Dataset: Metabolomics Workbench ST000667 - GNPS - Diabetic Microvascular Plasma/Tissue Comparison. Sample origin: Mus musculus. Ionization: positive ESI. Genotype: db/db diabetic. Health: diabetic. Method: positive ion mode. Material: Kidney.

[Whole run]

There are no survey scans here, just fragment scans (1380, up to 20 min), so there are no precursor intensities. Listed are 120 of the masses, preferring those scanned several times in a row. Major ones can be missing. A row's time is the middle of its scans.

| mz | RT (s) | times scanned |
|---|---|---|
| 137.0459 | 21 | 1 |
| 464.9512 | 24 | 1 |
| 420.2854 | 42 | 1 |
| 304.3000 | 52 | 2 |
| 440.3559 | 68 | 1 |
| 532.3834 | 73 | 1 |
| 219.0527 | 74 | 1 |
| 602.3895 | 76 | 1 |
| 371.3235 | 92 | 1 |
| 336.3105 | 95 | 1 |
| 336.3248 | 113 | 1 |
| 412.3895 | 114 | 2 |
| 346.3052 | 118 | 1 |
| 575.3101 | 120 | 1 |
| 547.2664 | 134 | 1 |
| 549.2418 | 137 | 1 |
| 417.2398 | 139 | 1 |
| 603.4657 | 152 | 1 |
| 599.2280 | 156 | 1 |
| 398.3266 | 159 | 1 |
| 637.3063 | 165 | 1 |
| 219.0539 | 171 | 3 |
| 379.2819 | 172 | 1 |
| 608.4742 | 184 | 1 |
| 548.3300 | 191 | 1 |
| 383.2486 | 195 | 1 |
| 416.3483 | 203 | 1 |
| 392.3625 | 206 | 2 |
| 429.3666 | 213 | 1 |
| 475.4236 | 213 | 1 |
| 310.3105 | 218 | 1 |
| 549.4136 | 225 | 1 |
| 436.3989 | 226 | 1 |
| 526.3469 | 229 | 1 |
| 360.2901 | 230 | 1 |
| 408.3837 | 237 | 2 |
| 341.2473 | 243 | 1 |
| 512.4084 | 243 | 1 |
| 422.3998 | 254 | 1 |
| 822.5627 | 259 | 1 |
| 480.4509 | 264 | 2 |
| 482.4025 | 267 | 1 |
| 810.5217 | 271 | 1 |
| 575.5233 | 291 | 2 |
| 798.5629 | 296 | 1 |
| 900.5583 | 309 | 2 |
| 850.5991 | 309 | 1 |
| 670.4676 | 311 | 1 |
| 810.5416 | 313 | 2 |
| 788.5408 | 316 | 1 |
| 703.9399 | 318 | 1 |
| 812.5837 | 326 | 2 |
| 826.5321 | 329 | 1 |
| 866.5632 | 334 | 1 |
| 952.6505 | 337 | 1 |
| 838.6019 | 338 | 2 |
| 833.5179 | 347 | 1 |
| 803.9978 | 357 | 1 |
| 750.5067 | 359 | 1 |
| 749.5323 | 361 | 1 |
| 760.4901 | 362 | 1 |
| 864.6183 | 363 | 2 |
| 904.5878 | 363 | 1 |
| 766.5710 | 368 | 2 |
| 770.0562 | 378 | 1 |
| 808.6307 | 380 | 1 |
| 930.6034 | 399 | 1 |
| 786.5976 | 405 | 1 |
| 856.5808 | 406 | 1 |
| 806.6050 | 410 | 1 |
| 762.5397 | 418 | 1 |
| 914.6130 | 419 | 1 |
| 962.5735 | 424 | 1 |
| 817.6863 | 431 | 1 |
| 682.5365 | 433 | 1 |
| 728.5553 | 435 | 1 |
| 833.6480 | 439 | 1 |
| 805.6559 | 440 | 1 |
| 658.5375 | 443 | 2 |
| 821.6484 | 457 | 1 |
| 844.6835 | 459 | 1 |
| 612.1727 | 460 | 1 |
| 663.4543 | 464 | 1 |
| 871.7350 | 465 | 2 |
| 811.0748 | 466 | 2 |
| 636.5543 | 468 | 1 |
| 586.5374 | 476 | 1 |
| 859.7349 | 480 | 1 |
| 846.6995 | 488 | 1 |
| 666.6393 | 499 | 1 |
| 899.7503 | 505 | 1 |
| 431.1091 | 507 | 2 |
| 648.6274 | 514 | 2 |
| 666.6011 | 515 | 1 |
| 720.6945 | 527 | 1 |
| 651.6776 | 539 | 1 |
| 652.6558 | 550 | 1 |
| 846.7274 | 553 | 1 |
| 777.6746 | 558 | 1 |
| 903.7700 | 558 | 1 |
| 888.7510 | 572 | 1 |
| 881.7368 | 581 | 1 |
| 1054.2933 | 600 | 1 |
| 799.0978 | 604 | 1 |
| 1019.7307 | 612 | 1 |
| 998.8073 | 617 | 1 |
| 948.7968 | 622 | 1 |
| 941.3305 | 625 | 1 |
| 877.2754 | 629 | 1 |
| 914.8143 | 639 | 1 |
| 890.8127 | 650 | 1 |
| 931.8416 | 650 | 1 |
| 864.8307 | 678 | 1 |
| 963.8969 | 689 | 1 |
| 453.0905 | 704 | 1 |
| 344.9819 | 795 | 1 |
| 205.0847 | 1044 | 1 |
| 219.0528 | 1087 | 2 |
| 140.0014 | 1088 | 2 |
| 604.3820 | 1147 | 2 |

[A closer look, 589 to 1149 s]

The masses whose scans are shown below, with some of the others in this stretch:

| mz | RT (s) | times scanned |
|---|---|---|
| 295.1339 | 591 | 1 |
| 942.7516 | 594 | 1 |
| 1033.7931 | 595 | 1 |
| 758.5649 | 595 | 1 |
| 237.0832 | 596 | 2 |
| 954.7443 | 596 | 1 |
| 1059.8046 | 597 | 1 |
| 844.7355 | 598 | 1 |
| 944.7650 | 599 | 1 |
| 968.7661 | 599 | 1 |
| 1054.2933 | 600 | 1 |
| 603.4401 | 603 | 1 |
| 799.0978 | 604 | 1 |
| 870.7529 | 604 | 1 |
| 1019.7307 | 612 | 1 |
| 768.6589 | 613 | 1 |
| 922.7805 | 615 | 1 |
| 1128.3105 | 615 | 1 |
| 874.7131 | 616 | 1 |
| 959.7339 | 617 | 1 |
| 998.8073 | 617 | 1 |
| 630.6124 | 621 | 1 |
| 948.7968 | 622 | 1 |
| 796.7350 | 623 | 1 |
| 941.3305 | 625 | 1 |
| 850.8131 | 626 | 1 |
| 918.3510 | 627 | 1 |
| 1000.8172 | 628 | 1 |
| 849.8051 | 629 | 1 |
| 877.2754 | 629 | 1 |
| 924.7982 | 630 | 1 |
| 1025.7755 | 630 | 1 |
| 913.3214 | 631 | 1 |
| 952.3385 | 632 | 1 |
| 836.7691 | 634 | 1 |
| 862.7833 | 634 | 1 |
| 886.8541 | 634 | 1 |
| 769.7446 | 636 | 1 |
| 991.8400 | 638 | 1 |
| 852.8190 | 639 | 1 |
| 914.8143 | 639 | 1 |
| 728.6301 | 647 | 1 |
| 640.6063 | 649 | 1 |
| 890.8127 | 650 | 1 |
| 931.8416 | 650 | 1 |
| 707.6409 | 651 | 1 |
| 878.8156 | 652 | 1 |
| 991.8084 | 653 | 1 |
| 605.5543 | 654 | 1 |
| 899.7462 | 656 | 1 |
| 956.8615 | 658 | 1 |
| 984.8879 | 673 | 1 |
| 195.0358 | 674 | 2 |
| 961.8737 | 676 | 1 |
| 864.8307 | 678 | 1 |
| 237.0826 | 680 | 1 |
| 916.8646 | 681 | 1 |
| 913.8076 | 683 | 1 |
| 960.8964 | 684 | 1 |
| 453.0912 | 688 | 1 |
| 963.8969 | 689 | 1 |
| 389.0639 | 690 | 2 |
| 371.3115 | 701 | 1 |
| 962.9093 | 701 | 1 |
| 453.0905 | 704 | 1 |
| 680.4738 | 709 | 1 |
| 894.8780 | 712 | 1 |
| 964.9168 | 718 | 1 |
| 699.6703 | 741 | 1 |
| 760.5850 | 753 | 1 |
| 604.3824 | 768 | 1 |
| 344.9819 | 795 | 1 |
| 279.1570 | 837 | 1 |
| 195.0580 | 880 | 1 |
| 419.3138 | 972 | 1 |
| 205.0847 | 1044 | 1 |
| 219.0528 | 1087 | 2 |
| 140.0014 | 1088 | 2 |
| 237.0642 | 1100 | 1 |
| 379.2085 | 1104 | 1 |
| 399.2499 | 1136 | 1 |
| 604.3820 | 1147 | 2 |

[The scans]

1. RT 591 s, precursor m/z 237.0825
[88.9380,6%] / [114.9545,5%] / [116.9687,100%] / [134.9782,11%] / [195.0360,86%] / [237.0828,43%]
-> Reads as inorganic or metal-containing ion. Estimated probability 0.93.

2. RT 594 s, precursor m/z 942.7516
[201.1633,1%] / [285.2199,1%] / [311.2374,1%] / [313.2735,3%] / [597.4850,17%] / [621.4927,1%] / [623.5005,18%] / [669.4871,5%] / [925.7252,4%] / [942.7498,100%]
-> Level 3: TG 58:11 | C61H96O6 | [M+NH4]+. Only the total of carbons and double bonds is known.
Fragment ions: 201.1633 C15H21+; 285.2199 C20H29O+; 311.2374 C22H31O+; 313.2735 C19H37O3+; 597.4850 C39H65O4+; 623.5005 C41H67O4+; 669.4871 C45H65O4+; 925.7252 C61H97O6+ (loss of NH3); 942.7498 C61H100NO6+ precursor

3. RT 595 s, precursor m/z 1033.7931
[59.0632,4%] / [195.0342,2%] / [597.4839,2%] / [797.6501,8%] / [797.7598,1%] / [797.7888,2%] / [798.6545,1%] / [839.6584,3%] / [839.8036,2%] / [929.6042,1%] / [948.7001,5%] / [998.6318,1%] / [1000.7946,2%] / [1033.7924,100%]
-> Ion formula probably C67H105N2O6+. Another ion of the same compound would help confirm this. Estimated probability 0.71.
Fragment ions: 797.6501 C54H85O4+; 839.6584 C56H87O5+ (loss of C11H18N2O); 948.7001 C61H92N2O6+•; 1033.7924 C67H105N2O6+ precursor

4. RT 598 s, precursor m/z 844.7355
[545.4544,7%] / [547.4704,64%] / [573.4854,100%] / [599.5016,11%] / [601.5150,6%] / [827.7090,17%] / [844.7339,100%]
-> [M+NH4]+ of TG 50:4, C53H94O6 (rule-based lipid annotation). Only the total of carbons and double bonds is known.
Fragment ions: 545.4544 C35H61O4+; 547.4704 C35H63O4+; 573.4854 C37H65O4+; 599.5016 C39H67O4+; 827.7090 C53H95O6+ (loss of NH3); 844.7339 C53H98NO6+ precursor

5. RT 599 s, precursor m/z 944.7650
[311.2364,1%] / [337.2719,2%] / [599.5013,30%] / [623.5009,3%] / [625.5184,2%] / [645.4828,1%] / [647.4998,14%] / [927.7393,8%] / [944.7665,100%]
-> Level 3: TG 58:10 | C61H98O6 | [M+NH4]+.
Fragment ions: 311.2364 C22H31O+; 599.5013 C39H67O4+; 623.5009 C41H67O4+; 625.5184 C41H69O4+; 927.7393 C61H99O6+ (loss of NH3); 944.7665 C61H102NO6+ precursor

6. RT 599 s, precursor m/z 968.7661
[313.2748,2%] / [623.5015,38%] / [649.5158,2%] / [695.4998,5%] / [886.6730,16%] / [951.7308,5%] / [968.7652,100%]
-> Level 3: TG 60:12 | C63H98O6 | [M+NH4]+.
Fragment ions: 313.2748 C19H37O3+; 623.5015 C41H67O4+; 649.5158 C43H69O4+; 968.7652 C63H102NO6+ precursor

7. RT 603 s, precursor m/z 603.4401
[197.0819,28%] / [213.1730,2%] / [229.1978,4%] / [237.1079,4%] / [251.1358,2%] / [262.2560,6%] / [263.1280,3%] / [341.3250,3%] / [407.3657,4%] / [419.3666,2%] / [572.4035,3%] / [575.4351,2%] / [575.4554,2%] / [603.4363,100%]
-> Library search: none. No confident formula. Losses from the precursor: CH5N to 572.4035.

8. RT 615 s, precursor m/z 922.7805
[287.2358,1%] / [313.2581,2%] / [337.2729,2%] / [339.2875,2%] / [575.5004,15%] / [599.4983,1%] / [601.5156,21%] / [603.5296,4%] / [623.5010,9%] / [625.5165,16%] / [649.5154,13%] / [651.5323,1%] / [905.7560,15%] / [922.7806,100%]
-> Lipid: TG 56:7 (C59H100O6, [M+NH4]+).
Fragment ions: 287.2358 C20H31O+; 337.2729 C21H37O3+; 623.5010 C41H67O4+; 625.5165 C41H69O4+; 651.5323 C43H71O4+; 905.7560 C59H101O6+ (loss of NH3); 922.7806 C59H104NO6+ precursor

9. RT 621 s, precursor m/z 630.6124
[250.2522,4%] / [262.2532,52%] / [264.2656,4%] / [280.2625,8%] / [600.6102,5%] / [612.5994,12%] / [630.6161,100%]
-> Tentatively the lipid Cer 42:2;O2 (C42H81NO3, [M+H-H2O]+). Estimated probability 0.69.
Fragment ions: 250.2522 C17H32N+; 262.2532 C18H32N+; 280.2625 C18H34NO+; 600.6102 C41H78NO+ (loss of CH2O); 630.6161 C42H80NO2+ precursor

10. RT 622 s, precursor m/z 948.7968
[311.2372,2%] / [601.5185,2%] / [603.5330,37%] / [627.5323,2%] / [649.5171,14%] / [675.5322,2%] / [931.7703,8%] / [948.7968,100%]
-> [M+NH4]+ of TG 58:8, C61H102O6 (rule-based lipid annotation). Sum composition; the individual chains are not resolved.
Fragment ions: 311.2372 C22H31O+; 601.5185 C39H69O4+; 603.5330 C39H71O4+; 627.5323 C41H71O4+; 649.5171 C43H69O4+; 675.5322 C45H71O4+; 931.7703 C61H103O6+ (loss of NH3); 948.7968 C61H106NO6+ precursor

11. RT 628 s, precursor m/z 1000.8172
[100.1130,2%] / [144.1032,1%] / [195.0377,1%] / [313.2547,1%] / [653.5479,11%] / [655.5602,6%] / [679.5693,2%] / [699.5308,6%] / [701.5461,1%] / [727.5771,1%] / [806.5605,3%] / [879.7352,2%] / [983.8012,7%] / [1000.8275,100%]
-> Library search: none. No confident formula. Losses from the precursor: NH3 to 983.8012. Small ions: 144.1032 C7H14NO2+, 100.1130 C6H14N+.

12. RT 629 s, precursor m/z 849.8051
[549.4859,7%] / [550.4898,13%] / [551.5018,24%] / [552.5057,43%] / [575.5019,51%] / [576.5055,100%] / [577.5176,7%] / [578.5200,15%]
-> Ion formula probably C53H105N2O5+. Another ion of the same compound would help confirm this.

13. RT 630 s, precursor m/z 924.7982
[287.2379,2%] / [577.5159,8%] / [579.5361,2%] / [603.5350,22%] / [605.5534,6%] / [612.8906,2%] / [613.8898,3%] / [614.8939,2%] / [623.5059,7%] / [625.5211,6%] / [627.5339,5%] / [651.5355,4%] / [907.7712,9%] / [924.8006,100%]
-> triacylglycerol; TG 56:6; C59H102O6; [M+NH4]+.
Fragment ions: 287.2379 C20H31O+; 579.5361 C37H71O4+; 603.5350 C39H71O4+; 605.5534 C39H73O4+; 623.5059 C41H67O4+; 625.5211 C41H69O4+; 627.5339 C41H71O4+; 651.5355 C43H71O4+; 907.7712 C59H103O6+ (loss of NH3); 924.8006 C59H106NO6+ precursor

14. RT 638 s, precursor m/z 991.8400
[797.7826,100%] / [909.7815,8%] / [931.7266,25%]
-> Ion formula probably C63H111N2O6+. Another ion of the same compound would help confirm this. Estimated probability 0.52.
Fragment ions: 909.7815 C61H101N2O3+

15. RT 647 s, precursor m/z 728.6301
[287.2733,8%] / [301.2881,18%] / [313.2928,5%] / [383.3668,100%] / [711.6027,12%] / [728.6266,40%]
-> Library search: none. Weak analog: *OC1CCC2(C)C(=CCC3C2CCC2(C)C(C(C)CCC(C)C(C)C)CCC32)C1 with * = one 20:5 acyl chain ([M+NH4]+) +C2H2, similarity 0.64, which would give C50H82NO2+. No confident formula.

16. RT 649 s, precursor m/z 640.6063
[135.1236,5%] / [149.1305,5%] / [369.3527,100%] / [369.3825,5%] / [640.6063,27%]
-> Tentatively the lipid CE 16:1 (C43H74O2, [M+NH4]+). Estimated probability 0.53.
Fragment ions: 369.3527 C27H45+; 640.6063 C43H78NO2+ precursor

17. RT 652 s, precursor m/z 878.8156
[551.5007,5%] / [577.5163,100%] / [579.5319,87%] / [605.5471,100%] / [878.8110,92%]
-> Lipid: TG 52:1 (C55H104O6, [M+NH4]+). Sum composition; the individual chains are not resolved.
Fragment ions: 551.5007 C35H67O4+; 577.5163 C37H69O4+; 579.5319 C37H71O4+; 878.8110 C55H108NO6+ precursor

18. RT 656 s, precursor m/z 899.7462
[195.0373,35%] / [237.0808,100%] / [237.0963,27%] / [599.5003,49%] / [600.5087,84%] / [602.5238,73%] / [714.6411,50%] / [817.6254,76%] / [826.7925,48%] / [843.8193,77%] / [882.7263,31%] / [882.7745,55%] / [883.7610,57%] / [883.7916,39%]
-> Elutes with scan 17, and together they fit one molecule, C55H104O6, as [M+NH4]+ there and [M+K]+ here. The ion is then C55H104KO6+.

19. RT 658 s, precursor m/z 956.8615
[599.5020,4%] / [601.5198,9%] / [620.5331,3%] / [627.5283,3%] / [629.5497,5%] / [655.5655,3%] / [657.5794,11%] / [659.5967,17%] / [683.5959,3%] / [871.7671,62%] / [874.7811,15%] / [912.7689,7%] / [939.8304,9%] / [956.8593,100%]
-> Ion formula probably C61H114NO6+. Estimated probability 0.86. Likely class: Glycerolipids. A better scan would help confirm this.
Fragment ions: 599.5020 C39H67O4+; 601.5198 C39H69O4+; 629.5497 C41H73O4+; 655.5655 C43H75O4+; 657.5794 C43H77O4+; 659.5967 C43H79O4+; 683.5959 C45H79O4+; 871.7671 C55H101NO6+•; 874.7811 C59H102O4+•; 956.8593 C61H114NO6+ precursor

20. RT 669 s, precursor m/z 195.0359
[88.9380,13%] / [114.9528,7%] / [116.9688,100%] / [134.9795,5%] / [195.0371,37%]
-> Reads as inorganic or metal-containing ion. Estimated probability 0.80.

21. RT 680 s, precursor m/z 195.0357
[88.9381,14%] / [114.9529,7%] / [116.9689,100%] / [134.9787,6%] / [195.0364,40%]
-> Reads as inorganic or metal-containing ion. Estimated probability 0.80.

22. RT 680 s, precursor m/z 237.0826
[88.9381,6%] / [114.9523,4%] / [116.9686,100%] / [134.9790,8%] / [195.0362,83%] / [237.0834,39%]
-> Reads as inorganic or metal-containing ion. Estimated probability 0.93.

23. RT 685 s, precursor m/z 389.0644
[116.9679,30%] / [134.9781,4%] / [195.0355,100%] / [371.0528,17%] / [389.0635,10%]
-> The ion at 195.0355 would be the monomer if this is a proton-bound dimer. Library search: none. No confident formula.

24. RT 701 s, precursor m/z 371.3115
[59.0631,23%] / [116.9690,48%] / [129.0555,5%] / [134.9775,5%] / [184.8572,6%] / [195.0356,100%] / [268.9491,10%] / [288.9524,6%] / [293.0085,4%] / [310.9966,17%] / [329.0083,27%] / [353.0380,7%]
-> Ion formula probably C22H43O4+. This spectrum alone may not be enough to confirm it. Some main peaks are unassigned, so the spectrum may be mixed.

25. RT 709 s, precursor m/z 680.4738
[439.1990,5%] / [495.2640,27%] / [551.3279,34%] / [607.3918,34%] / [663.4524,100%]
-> Likely Tris(2,4-di-tert-butylphenyl)phosphate, CC(C)(C)c1ccc(OP(=O)(Oc2ccc(C(C)(C)C)cc2C(C)(C)C)Oc2ccc(C(C)(C)C)cc2C(C)(C)C)c(C(C)(C)C)c1 or a close isomer (C42H63O4P, [M+NH4]+). Estimated probability 0.77. Likely class: Organic phosphoric acids and derivatives.
Structure candidates for C42H63O4P [M+NH4]+, most likely first: 36% Tris(2,4-di-tert-butylphenyl)phosphate, CC(C)(C)c1ccc(OP(=O)(Oc2ccc(C(C)(C)C)cc2C(C)(C)C)Oc2ccc(C(C)(C)C)cc2C(C)(C)C)c(C(C)(C)C)c1; 4% tris(3,5-ditert-butylphenyl) phosphate, CC(C)(C)c1cc(OP(=O)(Oc2cc(C(C)(C)C)cc(C(C)(C)C)c2)Oc2cc(C(C)(C)C)cc(C(C)(C)C)c2)cc(C(C)(C)C)c1; 60% not listed
Fragment ions: 495.2640 C30H40O4P+ (loss of C12H27N); 551.3279 C34H48O4P+ (loss of C8H19N); 607.3918 C38H56O4P+ (loss of C4H11N); 663.4524 C42H64O4P+ (loss of NH3)

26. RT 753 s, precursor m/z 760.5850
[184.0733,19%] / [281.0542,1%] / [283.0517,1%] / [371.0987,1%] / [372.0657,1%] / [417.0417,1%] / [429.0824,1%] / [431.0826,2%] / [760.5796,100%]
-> [M+H]+ of PC 34:1, C42H82NO8P (rule-based lipid annotation).
Fragment ions: 184.0733 C5H15NO4P+; 760.5796 C42H83NO8P+ precursor

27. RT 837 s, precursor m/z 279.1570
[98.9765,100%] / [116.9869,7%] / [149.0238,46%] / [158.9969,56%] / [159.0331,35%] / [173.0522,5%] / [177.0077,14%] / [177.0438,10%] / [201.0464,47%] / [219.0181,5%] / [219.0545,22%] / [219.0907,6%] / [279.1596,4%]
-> Probably not a sample metabolite as such: calcium adduct ion, CaC10H27N2O4+. Estimated probability 0.73.

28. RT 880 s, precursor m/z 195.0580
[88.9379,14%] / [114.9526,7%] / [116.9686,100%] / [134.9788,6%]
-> Reads as inorganic or metal-containing ion. Estimated probability 0.80.

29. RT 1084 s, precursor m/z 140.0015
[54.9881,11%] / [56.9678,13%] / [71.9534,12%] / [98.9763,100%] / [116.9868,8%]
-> Reads as inorganic or metal-containing ion. Estimated probability 0.80.

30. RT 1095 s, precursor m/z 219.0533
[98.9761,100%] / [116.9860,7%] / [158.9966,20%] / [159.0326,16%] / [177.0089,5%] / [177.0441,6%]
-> Reads as metal adduct ion. Estimated probability 0.60.

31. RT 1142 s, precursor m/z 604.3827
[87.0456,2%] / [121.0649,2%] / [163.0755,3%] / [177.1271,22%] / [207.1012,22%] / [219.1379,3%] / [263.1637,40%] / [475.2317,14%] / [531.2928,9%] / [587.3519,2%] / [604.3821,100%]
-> [M+NH4]+ of C34H50O8: Cc1cc(CCC(=O)OCCOCCOCCOC(=O)CCc2cc(C)c(O)c(C(C)(C)C)c2)cc(C(C)(C)C)c1O, or an isomer much like it. Estimated probability 0.96. Likely class: Benzene and substituted derivatives.
Structure candidates for C34H50O8 [M+NH4]+, most likely first: 42% Cc1cc(CCC(=O)OCCOCCOCCOC(=O)CCc2cc(C)c(O)c(C(C)(C)C)c2)cc(C(C)(C)C)c1O; 5% Cc1cc(O)c(C(C)(C)C)cc1CCC(=O)OCCOCCOCCOC(=O)CCc1cc(C(C)(C)C)c(O)cc1C; 53% not listed
Fragment ions: 87.0456 C4H7O2+; 121.0649 C8H9O+; 163.0755 C10H11O2+; 177.1271 C12H17O+; 207.1012 C12H15O3+; 219.1379 C14H19O2+; 263.1637 C16H23O3+; 475.2317 C26H35O8+ (loss of C8H19N); 531.2928 C30H43O8+ (loss of C4H11N); 604.3821 C34H54NO8+ precursor

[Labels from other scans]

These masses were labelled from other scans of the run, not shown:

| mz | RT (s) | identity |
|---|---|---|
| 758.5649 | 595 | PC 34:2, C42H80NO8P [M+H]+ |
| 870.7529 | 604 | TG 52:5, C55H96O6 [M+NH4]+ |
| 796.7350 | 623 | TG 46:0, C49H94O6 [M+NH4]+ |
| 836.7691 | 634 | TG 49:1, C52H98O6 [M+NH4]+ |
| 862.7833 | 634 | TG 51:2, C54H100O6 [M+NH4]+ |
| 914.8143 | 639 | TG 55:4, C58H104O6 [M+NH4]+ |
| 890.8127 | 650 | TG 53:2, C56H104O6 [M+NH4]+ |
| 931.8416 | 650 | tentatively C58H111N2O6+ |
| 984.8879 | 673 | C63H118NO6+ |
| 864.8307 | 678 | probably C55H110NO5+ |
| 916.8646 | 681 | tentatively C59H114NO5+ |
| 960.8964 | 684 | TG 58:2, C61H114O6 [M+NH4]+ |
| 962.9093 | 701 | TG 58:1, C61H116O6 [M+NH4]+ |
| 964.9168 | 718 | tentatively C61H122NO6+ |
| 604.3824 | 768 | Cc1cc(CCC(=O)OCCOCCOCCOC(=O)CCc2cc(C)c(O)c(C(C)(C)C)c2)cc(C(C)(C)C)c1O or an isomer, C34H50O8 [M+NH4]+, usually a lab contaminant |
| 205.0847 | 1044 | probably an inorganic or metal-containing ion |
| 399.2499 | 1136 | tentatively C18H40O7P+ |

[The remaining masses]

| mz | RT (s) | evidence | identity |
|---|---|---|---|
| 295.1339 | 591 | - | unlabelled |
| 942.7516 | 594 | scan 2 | TG 58:11, C61H96O6 [M+NH4]+ |
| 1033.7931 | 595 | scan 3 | tentatively C67H105N2O6+ |
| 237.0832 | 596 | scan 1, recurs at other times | probably an inorganic or metal-containing ion (perhaps background, or a peak's tail) |
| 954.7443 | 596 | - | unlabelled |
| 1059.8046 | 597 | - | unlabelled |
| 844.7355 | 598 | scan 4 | TG 50:4, C53H94O6 [M+NH4]+ |
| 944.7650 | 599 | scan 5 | TG 58:10, C61H98O6 [M+NH4]+ |
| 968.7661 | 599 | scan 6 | TG 60:12, C63H98O6 [M+NH4]+ |
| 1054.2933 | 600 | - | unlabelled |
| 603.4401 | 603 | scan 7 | unlabelled |
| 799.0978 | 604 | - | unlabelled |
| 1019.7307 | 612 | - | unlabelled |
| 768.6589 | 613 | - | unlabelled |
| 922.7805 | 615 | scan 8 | TG 56:7, C59H100O6 [M+NH4]+ |
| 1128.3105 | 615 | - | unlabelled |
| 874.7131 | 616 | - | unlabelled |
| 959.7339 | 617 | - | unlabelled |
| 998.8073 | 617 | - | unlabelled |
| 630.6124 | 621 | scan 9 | tentatively Cer 42:2;O2, C42H81NO3 [M+H-H2O]+ |
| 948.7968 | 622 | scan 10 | TG 58:8, C61H102O6 [M+NH4]+ |
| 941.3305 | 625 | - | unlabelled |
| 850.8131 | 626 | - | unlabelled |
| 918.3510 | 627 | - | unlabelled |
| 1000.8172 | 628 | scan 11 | unlabelled |
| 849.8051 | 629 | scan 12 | tentatively C53H105N2O5+ |
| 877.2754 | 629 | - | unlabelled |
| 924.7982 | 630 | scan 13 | TG 56:6, C59H102O6 [M+NH4]+ |
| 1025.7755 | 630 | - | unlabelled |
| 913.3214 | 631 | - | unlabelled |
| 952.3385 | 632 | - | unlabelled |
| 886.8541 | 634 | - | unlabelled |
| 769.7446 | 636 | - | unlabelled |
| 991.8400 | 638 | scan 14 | tentatively C63H111N2O6+ |
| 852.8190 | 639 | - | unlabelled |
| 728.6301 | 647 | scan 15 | unlabelled |
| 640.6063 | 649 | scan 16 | tentatively CE 16:1, C43H74O2 [M+NH4]+ |
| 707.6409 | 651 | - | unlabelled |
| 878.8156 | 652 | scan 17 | TG 52:1, C55H104O6 [M+NH4]+ |
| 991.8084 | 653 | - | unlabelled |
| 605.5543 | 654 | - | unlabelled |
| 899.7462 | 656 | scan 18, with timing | probably [M+K]+ of the molecule that gives 878.8156 (TG 52:1) |
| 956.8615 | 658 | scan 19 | tentatively C61H114NO6+ |
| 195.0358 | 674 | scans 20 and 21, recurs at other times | probably an inorganic or metal-containing ion (perhaps background, or a peak's tail) |
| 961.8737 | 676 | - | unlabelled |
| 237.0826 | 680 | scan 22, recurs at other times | probably an inorganic or metal-containing ion (perhaps background, or a peak's tail) |
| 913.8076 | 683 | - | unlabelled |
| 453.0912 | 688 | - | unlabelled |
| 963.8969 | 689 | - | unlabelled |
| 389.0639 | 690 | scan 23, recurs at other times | unlabelled (perhaps background, or a peak's tail) |
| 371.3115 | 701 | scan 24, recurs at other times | tentatively C22H43O4+ (the spectrum may be mixed) (perhaps background, or a peak's tail) |
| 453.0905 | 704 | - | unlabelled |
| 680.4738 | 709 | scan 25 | likely Tris(2,4-di-tert-butylphenyl)phosphate or an isomer, C42H63O4P [M+NH4]+, usually a lab contaminant |
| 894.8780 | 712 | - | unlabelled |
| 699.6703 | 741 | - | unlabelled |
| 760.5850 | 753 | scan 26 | PC 34:1, C42H82NO8P [M+H]+ |
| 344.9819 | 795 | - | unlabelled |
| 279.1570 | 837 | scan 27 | probably a calcium adduct ion |
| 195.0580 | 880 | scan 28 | probably an inorganic or metal-containing ion |
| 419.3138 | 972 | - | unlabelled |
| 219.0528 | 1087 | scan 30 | probably a metal adduct ion |
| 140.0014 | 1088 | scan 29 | probably an inorganic or metal-containing ion |
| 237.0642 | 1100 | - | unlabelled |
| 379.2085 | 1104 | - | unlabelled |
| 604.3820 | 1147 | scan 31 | Cc1cc(CCC(=O)OCCOCCOCCOC(=O)CCc2cc(C)c(O)c(C(C)(C)C)c2)cc(C(C)(C)C)c1O or an isomer, C34H50O8 [M+NH4]+, usually a lab contaminant |

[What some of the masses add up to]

- At 652 s, 2 masses probably come from one molecule, TG 52:1 (C55H104O6): 878.8156 [M+NH4]+ and 899.7462 [M+K]+.